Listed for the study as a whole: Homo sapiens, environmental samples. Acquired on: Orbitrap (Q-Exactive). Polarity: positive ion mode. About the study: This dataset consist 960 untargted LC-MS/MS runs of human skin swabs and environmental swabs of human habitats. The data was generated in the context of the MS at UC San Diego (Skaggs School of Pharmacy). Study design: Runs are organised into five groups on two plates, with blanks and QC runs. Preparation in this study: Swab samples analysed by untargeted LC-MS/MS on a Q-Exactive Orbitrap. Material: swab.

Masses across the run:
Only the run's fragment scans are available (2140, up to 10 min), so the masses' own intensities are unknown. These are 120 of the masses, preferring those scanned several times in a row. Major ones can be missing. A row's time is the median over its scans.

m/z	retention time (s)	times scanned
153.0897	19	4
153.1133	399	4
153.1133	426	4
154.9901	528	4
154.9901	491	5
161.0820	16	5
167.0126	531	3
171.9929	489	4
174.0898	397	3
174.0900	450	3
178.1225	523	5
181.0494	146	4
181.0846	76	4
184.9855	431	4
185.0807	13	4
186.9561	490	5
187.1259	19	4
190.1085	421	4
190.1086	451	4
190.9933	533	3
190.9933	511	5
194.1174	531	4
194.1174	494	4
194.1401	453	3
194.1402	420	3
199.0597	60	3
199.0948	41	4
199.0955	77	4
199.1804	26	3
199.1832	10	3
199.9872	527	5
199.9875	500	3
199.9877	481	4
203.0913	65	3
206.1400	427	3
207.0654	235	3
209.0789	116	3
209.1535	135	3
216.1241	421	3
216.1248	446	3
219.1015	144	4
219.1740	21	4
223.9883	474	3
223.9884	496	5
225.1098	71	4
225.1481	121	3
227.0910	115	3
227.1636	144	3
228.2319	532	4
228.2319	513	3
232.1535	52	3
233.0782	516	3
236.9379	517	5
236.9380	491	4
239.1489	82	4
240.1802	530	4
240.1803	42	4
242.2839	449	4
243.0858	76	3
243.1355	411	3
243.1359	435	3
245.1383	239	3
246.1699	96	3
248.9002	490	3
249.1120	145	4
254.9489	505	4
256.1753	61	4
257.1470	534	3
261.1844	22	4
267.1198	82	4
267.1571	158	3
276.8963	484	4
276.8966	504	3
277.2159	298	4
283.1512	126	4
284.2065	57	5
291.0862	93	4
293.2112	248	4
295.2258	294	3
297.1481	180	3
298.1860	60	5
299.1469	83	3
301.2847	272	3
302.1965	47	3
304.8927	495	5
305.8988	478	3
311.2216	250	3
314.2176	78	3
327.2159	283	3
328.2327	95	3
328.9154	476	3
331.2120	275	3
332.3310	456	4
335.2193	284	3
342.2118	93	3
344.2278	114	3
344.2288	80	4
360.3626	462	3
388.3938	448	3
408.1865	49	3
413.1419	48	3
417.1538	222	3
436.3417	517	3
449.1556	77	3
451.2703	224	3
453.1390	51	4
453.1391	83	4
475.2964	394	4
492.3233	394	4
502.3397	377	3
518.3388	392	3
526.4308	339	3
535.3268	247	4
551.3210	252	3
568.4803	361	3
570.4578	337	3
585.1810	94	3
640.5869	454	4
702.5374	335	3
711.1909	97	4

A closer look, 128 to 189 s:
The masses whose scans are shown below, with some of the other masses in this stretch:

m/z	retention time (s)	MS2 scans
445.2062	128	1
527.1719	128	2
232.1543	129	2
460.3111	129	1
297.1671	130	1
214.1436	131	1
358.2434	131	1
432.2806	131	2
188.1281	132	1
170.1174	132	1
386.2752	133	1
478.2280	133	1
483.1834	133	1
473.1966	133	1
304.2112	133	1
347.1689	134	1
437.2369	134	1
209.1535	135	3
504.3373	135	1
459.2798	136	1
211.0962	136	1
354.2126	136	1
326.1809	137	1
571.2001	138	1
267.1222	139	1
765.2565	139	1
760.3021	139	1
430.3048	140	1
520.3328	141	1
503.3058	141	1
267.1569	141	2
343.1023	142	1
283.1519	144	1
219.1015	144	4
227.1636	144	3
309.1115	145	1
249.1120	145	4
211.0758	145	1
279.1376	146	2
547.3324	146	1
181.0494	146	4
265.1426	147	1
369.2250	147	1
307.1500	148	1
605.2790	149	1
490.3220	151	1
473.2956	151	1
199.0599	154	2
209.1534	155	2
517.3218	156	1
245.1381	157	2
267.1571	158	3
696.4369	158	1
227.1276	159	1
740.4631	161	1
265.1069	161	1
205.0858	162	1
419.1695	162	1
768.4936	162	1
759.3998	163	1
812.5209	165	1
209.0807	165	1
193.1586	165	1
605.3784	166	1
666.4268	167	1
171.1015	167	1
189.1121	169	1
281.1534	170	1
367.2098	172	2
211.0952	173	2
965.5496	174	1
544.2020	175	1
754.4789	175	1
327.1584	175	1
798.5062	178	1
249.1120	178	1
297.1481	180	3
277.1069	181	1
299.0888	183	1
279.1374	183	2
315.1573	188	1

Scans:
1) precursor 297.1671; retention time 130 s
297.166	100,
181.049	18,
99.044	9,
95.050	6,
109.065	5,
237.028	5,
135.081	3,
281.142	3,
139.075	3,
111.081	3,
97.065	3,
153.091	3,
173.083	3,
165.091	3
Peaks explained: 99.044 C5H7O2+, 95.050 C6H7O+. Ion formula probably C14H26NaO5+. Confidence 0.68.

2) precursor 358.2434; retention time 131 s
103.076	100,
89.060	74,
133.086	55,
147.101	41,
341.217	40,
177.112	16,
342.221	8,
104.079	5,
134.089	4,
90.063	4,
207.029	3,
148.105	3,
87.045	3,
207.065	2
Likely COCCOCCOCCOCCOCCOCCOCCO (C15H32O8, [M+NH4]+). Confidence 0.76. Class: Organooxygen compounds.
Ranked candidates for C15H32O8 [M+NH4]+: COCCOCCOCCOCCOCCOCCOCCO (0.76); other (0.24)

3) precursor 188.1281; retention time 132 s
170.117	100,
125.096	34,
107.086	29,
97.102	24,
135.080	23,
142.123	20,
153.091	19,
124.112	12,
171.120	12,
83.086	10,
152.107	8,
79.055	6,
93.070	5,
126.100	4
Neutral losses: H2O to 170.117, H2O + NH3 to 153.091, CH2O2 to 142.123, CH2O2 + H2O to 124.112. Assigned product ions: 170.117 C9H16NO2+, 125.096 C8H13O+, 107.086 C8H11+, 97.102 C7H13+. [M+H]+ of C9H17NO3; best candidate, uncertain: 9-amino-9-oxononanoic acid, NC(=O)CCCCCCCC(=O)O. Confidence 0.53. Class: Fatty Acyls.
Ranked candidates for C9H17NO3 [M+H]+: 9-amino-9-oxononanoic acid, NC(=O)CCCCCCCC(=O)O (0.53); 8-amino-7-oxononanoic acid, CC(N)C(=O)CCCCCC(=O)O (0.07); 8-amino-2-methyl-8-oxooctanoic acid, CC(CCCCCC(N)=O)C(=O)O (0.05); other (0.35)

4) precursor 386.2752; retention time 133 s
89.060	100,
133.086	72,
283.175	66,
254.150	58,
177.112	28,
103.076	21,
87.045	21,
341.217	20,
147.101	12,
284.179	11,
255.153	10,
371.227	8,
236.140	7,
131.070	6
Fragment formulas: 283.175 C12H27O7+, 89.060 C4H9O2+. Ion formula probably C17H40NO8+. Confidence 0.57.

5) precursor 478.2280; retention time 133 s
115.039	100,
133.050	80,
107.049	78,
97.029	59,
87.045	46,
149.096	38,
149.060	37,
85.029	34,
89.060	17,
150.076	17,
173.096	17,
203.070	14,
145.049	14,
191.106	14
Characteristic ions: 107.049 hydroxybenzyl. C21H32O11, [M+NH4]+, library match (level 2). SMILES Oc1ccc(CCC(C)OC2OC(COC3OCC(O)(CO)C3O)C(O)C(O)C2O)cc1 Regioisomers cannot be ruled out by MS2. Class: Lipids and lipid-like molecules > Fatty Acyls.

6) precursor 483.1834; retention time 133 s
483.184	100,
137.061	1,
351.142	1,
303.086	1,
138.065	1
Comes out with scan 5, and the two masses fit one molecule, C21H32O11, as [M+NH4]+ there and [M+Na]+ here. That would make the ion C21H32NaO11+.

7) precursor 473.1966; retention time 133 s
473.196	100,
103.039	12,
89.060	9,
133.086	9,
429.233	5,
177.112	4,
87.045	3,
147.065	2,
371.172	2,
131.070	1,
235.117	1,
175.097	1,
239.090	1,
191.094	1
Low-mass fragments fit 131.070 C6H11O3+, 103.039 C4H7O3+, 89.060 C4H9O2+, 87.045 C4H7O2+. Possible markers: 89.060 (polyethylene glycol unit). No formula scored well. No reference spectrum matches.

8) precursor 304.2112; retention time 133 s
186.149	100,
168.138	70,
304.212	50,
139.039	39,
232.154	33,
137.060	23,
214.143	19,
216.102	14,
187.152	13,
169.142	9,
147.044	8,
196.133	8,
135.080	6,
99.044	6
Likely formula C15H30NO5 ([M]+, ion C15H30NO5+). A better scan would help confirm this. Confidence 0.72.
Ranked candidates for C15H30NO5 [M]+: C[N+](C)(CCO)CCOC(=O)CCCCCCCC(=O)O (in silico) (0.13); other (0.87)

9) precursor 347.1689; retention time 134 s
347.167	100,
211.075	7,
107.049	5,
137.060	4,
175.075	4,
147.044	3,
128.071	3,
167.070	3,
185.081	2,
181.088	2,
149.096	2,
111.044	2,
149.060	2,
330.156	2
Likely formula C14H28O8 ([M+Na]+, ion C14H28NaO8+). This ion alone may not settle the call. Confidence 0.78.

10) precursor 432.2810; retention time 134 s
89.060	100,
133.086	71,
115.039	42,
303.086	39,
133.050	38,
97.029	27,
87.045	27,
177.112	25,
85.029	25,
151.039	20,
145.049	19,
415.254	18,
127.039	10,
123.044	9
Neutral losses: NH3 to 415.254. [M+NH4]+ of C18H38O10; best candidate, uncertain: Nonaethylene glycol, OCCOCCOCCOCCOCCOCCOCCOCCOCCO. Confidence 0.68. Class: Organooxygen compounds. A better scan would help confirm this.
Ranked candidates for C18H38O10 [M+NH4]+: Nonaethylene glycol, OCCOCCOCCOCCOCCOCCOCCOCCOCCO (0.68); other (0.32)

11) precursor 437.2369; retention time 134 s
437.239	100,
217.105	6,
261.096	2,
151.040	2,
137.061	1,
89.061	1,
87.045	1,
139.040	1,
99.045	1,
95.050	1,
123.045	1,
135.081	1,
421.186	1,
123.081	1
Appears at about the same time as scan 10, and the two masses fit one molecule, C18H38O10, as [M+NH4]+ there and [M+Na]+ here. From this scan alone: Low-mass fragments fit 139.040 C7H7O3+, 137.061 C8H9O2+, 95.050 C6H7O+, 89.061 C4H9O2+, 87.045 C4H7O2+. Possible markers: 89.061 (polyethylene glycol unit). No formula scored well. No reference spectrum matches.

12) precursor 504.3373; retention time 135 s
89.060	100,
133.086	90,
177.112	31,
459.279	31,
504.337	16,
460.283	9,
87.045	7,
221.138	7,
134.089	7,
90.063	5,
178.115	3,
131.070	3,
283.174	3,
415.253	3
Neutral losses: C2H7N to 459.279. [M+NH4]+ of C22H46O11; best candidate, uncertain: CCOCCOCCOCCOCCOCCOCCOCCOCCOCCOCCO. Confidence 0.64. Class: Organooxygen compounds.
Ranked candidates for C22H46O11 [M+NH4]+: CCOCCOCCOCCOCCOCCOCCOCCOCCOCCOCCO (0.64); OCCOCCOCCOCCOCCCCOCCOCCOCCOCCOCCO (0.03); other (0.33)

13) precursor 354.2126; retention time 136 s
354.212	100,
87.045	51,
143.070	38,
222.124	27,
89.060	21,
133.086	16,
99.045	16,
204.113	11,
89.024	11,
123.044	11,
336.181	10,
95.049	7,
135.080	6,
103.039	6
Low-mass fragments fit 99.045 C5H7O2+, 95.049 C6H7O+, 89.060 C4H9O2+, 89.024 C3H5O3+, 87.045 C4H7O2+. Possible markers: 89.060 (polyethylene glycol unit). No formula scored well. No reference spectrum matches.

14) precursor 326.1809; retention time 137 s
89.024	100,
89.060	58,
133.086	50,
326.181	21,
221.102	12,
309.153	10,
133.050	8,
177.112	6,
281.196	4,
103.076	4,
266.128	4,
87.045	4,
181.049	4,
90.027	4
Fragments: 221.102 C9H17O6+, 133.050 C5H9O4+, 89.060 C4H9O2+, 89.024 C3H5O3+. Likely 1,3,6,9,12,15,18-heptaoxacycloicosan-2-one, O=C1OCCOCCOCCOCCOCCOCCO1 (C13H24O8, [M+NH4]+). Confidence 0.71.
Ranked candidates for C13H24O8 [M+NH4]+: 1,3,6,9,12,15,18-heptaoxacycloicosan-2-one, O=C1OCCOCCOCCOCCOCCOCCO1 (0.71); other (0.29)

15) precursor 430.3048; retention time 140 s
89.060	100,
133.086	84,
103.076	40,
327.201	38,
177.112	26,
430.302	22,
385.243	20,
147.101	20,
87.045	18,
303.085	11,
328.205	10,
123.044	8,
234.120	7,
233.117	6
Low-mass fragments fit 123.044 C7H7O2+, 103.076 C5H11O2+, 89.060 C4H9O2+, 87.045 C4H7O2+. Possible markers: 89.060 (polyethylene glycol unit). No formula scored well. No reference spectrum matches.

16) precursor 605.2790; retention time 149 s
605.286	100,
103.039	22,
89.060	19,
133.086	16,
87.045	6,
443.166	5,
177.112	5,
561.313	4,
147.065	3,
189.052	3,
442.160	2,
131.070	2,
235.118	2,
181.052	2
Low-mass fragments fit 103.039 C4H7O3+, 89.060 C4H9O2+, 87.045 C4H7O2+. Possible markers: 89.060 (polyethylene glycol unit). No formula scored well. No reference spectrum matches.

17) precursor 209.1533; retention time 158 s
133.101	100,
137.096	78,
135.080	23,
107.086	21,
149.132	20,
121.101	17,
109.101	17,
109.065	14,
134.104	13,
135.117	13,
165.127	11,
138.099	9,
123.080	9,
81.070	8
Ion formula C13H21O2+; adduct and structure open. Confidence 1.00.

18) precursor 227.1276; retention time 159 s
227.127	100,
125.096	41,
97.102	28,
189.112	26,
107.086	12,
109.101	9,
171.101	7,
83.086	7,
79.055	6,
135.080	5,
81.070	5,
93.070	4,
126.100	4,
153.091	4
Fragment formulas: 189.112 C9H17O4+, 125.096 C8H13O+, 97.102 C7H13+. Ion formula C12H19O4+; adduct and structure open. Confidence 1.00.

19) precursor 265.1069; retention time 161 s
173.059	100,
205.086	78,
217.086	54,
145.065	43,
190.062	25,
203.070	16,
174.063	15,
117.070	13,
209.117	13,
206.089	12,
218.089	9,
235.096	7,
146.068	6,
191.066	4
Fragment formulas: 217.086 C13H13O3+, 205.086 C12H13O3+, 173.059 C11H9O2+. Ion formula C14H17O5+; adduct and structure open. Confidence 1.00.

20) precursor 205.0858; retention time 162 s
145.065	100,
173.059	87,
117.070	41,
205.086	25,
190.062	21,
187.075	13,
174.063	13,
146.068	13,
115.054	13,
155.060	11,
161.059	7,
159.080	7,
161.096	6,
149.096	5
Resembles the [M+H-H2O]+ spectrum of Sinapyl alcohol (COc1cc(C=CCO)cc(OC)c1O, m/z 193.0859); the precursor differs by +C. That gives C12H13O3+. The scaffold is a hypothesis.

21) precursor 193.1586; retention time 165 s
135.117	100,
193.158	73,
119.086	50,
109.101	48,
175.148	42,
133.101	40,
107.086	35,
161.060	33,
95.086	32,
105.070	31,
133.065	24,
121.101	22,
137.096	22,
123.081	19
Peaks explained: 175.148 C13H19+, 135.117 C10H15+, 119.086 C9H11+, 109.101 C8H13+. Ion formula C13H21O+; adduct and structure open. Confidence 1.00.

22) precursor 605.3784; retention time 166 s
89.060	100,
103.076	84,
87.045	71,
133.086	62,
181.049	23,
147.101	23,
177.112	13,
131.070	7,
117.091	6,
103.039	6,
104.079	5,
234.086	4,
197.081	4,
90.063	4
Fragment formulas: 181.049 C9H9O4+, 147.101 C7H15O3+, 131.070 C6H11O3+, 117.091 C6H13O2+, 103.076 C5H11O2+, 87.045 C4H7O2+. Ion formula probably C33H53N2O8+. Confidence 0.51.

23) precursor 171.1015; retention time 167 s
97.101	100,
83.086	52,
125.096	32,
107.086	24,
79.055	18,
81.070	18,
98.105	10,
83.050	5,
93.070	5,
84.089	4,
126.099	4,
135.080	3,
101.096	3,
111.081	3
Assigned product ions: 97.101 C7H13+, 83.086 C6H11+. Ion formula C9H15O3+; adduct and structure open. Confidence 1.00.

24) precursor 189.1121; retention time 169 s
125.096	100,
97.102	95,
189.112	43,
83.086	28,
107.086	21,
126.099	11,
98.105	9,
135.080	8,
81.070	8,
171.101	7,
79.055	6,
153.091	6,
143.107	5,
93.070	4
Assigned product ions: 135.080 C9H11O+, 125.096 C8H13O+, 107.086 C8H11+, 97.102 C7H13+, 83.086 C6H11+, 81.070 C6H9+. Azelaic acid, C9H16O4, [M+H]+, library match (level 2). SMILES O=C(O)CCCCCCCC(=O)O Shorthand FA 9:1;O2. Belongs to Lipids and lipid-like molecules / Fatty Acyls.

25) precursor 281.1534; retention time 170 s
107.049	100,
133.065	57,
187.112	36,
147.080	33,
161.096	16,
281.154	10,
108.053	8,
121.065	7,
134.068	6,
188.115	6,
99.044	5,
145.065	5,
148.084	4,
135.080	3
Ion formula C19H21O2+; adduct and structure open. Confidence 0.98.

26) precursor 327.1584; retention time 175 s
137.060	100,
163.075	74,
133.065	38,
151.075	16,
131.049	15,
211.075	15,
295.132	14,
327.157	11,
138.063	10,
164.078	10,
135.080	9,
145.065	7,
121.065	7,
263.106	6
Ion formula C20H23O4+; adduct and structure open. Confidence 1.00.

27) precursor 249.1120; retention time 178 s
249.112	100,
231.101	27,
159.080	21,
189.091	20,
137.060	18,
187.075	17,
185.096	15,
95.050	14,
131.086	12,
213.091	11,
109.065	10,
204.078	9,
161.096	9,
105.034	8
Ion formula C14H17O4+; adduct and structure open. Confidence 1.00.
Ranked candidates for C14H16O4 [M+H]+: CC(C=CC1(O)C(C)=CC(=O)C=C1C)=CC(=O)O (0.07); Mycorradicin, CC(C=CC(=O)O)=CC=CC=C(C)C=CC(=O)O (0.05); other (0.88)

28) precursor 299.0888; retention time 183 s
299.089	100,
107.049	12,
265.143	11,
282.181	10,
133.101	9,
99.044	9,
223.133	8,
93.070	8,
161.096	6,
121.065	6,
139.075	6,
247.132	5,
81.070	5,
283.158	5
Fragments: 107.049 C7H7O+, 99.044 C5H7O2+, 93.070 C7H9+. Likely formula C15H16O5 ([M+Na]+, ion C15H16NaO5+). Confidence 0.77.

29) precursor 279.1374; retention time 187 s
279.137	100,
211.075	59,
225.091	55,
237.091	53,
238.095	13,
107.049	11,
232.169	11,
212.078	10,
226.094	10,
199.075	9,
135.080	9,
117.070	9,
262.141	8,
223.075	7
Ion formula C19H19O2+; adduct and structure open. Confidence 0.96.

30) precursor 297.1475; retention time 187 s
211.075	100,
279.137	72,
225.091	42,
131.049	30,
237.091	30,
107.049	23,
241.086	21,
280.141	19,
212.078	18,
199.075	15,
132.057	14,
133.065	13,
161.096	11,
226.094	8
Likely formula C19H20O3 ([M+H]+, ion C19H21O3+). Confidence 0.98.
Ranked candidates for C19H20O3 [M+H]+: Acerogenin L, O=C1CCCCc2ccc(cc2)Oc2cc(ccc2O)CC1 (0.06); Oc1ccc2cc1Oc1ccc(cc1)CCC(O)CCC=C2 (in silico) (0.04); other (0.90)

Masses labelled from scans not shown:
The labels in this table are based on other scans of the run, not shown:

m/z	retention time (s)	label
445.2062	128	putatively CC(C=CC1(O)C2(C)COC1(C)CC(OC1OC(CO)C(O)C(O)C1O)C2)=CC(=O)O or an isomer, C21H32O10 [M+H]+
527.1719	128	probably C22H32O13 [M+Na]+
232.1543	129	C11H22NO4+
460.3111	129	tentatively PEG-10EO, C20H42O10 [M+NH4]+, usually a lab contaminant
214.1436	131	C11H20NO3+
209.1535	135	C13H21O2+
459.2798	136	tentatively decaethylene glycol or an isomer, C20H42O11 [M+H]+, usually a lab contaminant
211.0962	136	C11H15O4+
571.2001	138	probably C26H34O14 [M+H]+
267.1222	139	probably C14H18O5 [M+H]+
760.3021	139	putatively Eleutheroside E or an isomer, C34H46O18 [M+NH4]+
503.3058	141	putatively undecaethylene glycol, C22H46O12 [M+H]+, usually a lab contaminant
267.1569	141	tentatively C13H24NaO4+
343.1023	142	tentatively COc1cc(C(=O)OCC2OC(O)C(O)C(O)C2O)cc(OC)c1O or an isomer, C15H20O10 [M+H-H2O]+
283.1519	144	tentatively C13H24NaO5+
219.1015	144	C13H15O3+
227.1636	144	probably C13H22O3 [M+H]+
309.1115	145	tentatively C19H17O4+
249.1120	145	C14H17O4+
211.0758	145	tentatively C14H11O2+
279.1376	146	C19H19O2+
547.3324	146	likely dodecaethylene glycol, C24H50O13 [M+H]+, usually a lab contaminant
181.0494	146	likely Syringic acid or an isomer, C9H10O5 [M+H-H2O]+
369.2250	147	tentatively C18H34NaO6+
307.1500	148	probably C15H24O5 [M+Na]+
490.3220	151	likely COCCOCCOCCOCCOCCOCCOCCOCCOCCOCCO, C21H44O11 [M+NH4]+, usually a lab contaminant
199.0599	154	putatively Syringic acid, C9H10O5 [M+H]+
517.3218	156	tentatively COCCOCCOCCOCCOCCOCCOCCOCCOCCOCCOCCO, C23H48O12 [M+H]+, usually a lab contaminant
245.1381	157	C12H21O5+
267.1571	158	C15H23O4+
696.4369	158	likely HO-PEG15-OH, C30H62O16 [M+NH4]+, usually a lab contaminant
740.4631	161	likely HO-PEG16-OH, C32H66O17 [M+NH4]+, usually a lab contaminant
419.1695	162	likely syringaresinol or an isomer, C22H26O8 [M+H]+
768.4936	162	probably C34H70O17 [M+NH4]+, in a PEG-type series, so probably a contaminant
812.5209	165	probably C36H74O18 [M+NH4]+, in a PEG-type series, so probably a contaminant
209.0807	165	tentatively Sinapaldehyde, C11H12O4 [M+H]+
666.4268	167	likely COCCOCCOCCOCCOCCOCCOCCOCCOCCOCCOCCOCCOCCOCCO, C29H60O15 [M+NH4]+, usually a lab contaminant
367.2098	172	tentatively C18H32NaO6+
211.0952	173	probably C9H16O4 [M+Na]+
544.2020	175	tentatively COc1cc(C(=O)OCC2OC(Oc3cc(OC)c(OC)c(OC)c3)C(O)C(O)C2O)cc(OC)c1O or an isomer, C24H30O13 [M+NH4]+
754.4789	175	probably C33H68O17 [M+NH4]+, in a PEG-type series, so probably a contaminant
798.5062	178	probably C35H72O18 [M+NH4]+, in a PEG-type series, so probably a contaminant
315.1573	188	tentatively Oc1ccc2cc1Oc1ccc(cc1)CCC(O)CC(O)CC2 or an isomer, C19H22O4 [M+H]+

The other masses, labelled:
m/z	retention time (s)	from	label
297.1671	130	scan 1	tentatively C14H26NaO5+
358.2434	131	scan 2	likely COCCOCCOCCOCCOCCOCCOCCO, C15H32O8 [M+NH4]+, usually a lab contaminant
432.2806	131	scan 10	tentatively Nonaethylene glycol, C18H38O10 [M+NH4]+, usually a lab contaminant
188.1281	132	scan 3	tentatively 9-amino-9-oxononanoic acid, C9H17NO3 [M+H]+
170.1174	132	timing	probably [M+H-H2O]+ of the molecule that gives 188.1281 (tentatively 9-amino-9-oxononanoic acid)
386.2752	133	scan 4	tentatively C17H40NO8+
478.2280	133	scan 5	putatively CC(CCc1ccc(O)cc1)OC1OC(COC2OCC(O)(CO)C2O)C(O)C(O)C1O or an isomer, C21H32O11 [M+NH4]+
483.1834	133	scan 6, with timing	probably [M+Na]+ of the molecule that gives 478.2280 (C21H32O11)
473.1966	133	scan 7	unknown
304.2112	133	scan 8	probably C15H30NO5 [M]+
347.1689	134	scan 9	probably C14H28O8 [M+Na]+
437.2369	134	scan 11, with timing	probably [M+Na]+ of the molecule that gives 432.2806 (tentatively Nonaethylene glycol), usually a lab contaminant
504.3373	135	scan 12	tentatively CCOCCOCCOCCOCCOCCOCCOCCOCCOCCOCCO, C22H46O11 [M+NH4]+, usually a lab contaminant
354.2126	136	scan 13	unknown
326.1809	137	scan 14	likely 1,3,6,9,12,15,18-heptaoxacycloicosan-2-one, C13H24O8 [M+NH4]+, usually a lab contaminant
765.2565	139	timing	probably [M+Na]+ of the molecule that gives 760.3021 (putatively Eleutheroside E or an isomer)
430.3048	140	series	likely an ethoxylated polymer, one of a series with steps of C2H4O
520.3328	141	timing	probably [M+NH4]+ of the molecule that gives 503.3058 (putatively undecaethylene glycol), usually a lab contaminant
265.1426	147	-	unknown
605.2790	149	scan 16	unknown
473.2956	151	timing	probably [M+H]+ of the molecule that gives 490.3220 (likely COCCOCCOCCOCCOCCOCCOCCOCCOCCOCCO), usually a lab contaminant
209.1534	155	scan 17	C13H21O2+
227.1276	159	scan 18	C12H19O4+
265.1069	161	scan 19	C14H17O5+
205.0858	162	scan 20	C12H13O3+
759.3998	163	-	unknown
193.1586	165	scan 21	C13H21O+
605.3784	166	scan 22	tentatively C33H53N2O8+
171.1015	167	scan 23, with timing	probably [M+H-H2O]+ of the molecule that gives 189.1121 (putatively Azelaic acid)
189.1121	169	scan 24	putatively Azelaic acid, C9H16O4 [M+H]+
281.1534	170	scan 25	C19H21O2+
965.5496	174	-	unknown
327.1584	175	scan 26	C20H23O4+
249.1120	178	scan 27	C14H17O4+
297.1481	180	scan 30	probably C19H20O3 [M+H]+
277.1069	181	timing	probably [M+H]+ of the molecule that gives 299.0888 (C15H16O5)
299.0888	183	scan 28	probably C15H16O5 [M+Na]+
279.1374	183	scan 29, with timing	probably [M+H-H2O]+ of the molecule that gives 297.1481 (C19H20O3)

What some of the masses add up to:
- At 131 s, 2 masses probably come from one molecule, tentatively Nonaethylene glycol (C18H38O10), usually a lab contaminant: 432.2806 [M+NH4]+ and 437.2369 [M+Na]+.
- At 132 s, 2 masses probably come from one molecule, tentatively 9-amino-9-oxononanoic acid (C9H17NO3): 188.1281 [M+H]+ and 170.1174 [M+H-H2O]+.
- At 133 s, 2 masses probably come from one molecule, putatively CC(CCc1ccc(O)cc1)OC1OC(COC2OCC(O)(CO)C2O)C(O)C(O)C1O or an isomer (C21H32O11): 478.2280 [M+NH4]+ and 483.1834 [M+Na]+.
- At 139 s, 2 masses probably come from one molecule, putatively Eleutheroside E or an isomer (C34H46O18): 760.3021 [M+NH4]+ and 765.2565 [M+Na]+.
- At 141 s, 2 masses probably come from one molecule, putatively undecaethylene glycol (C22H46O12), usually a lab contaminant: 503.3058 [M+H]+ and 520.3328 [M+NH4]+.
- At 151 s, 2 masses probably come from one molecule, likely COCCOCCOCCOCCOCCOCCOCCOCCOCCOCCO (C21H44O11), usually a lab contaminant: 490.3220 [M+NH4]+ and 473.2956 [M+H]+.
- At 169 s, 2 masses probably come from one molecule, putatively Azelaic acid (C9H16O4): 189.1121 [M+H]+ and 171.1015 [M+H-H2O]+.
- At 180 s, 2 masses probably come from one molecule, C19H20O3: 297.1481 [M+H]+ and 279.1374 [M+H-H2O]+.
- At 183 s, 2 masses probably come from one molecule, C15H16O5: 299.0888 [M+Na]+ and 277.1069 [M+H]+.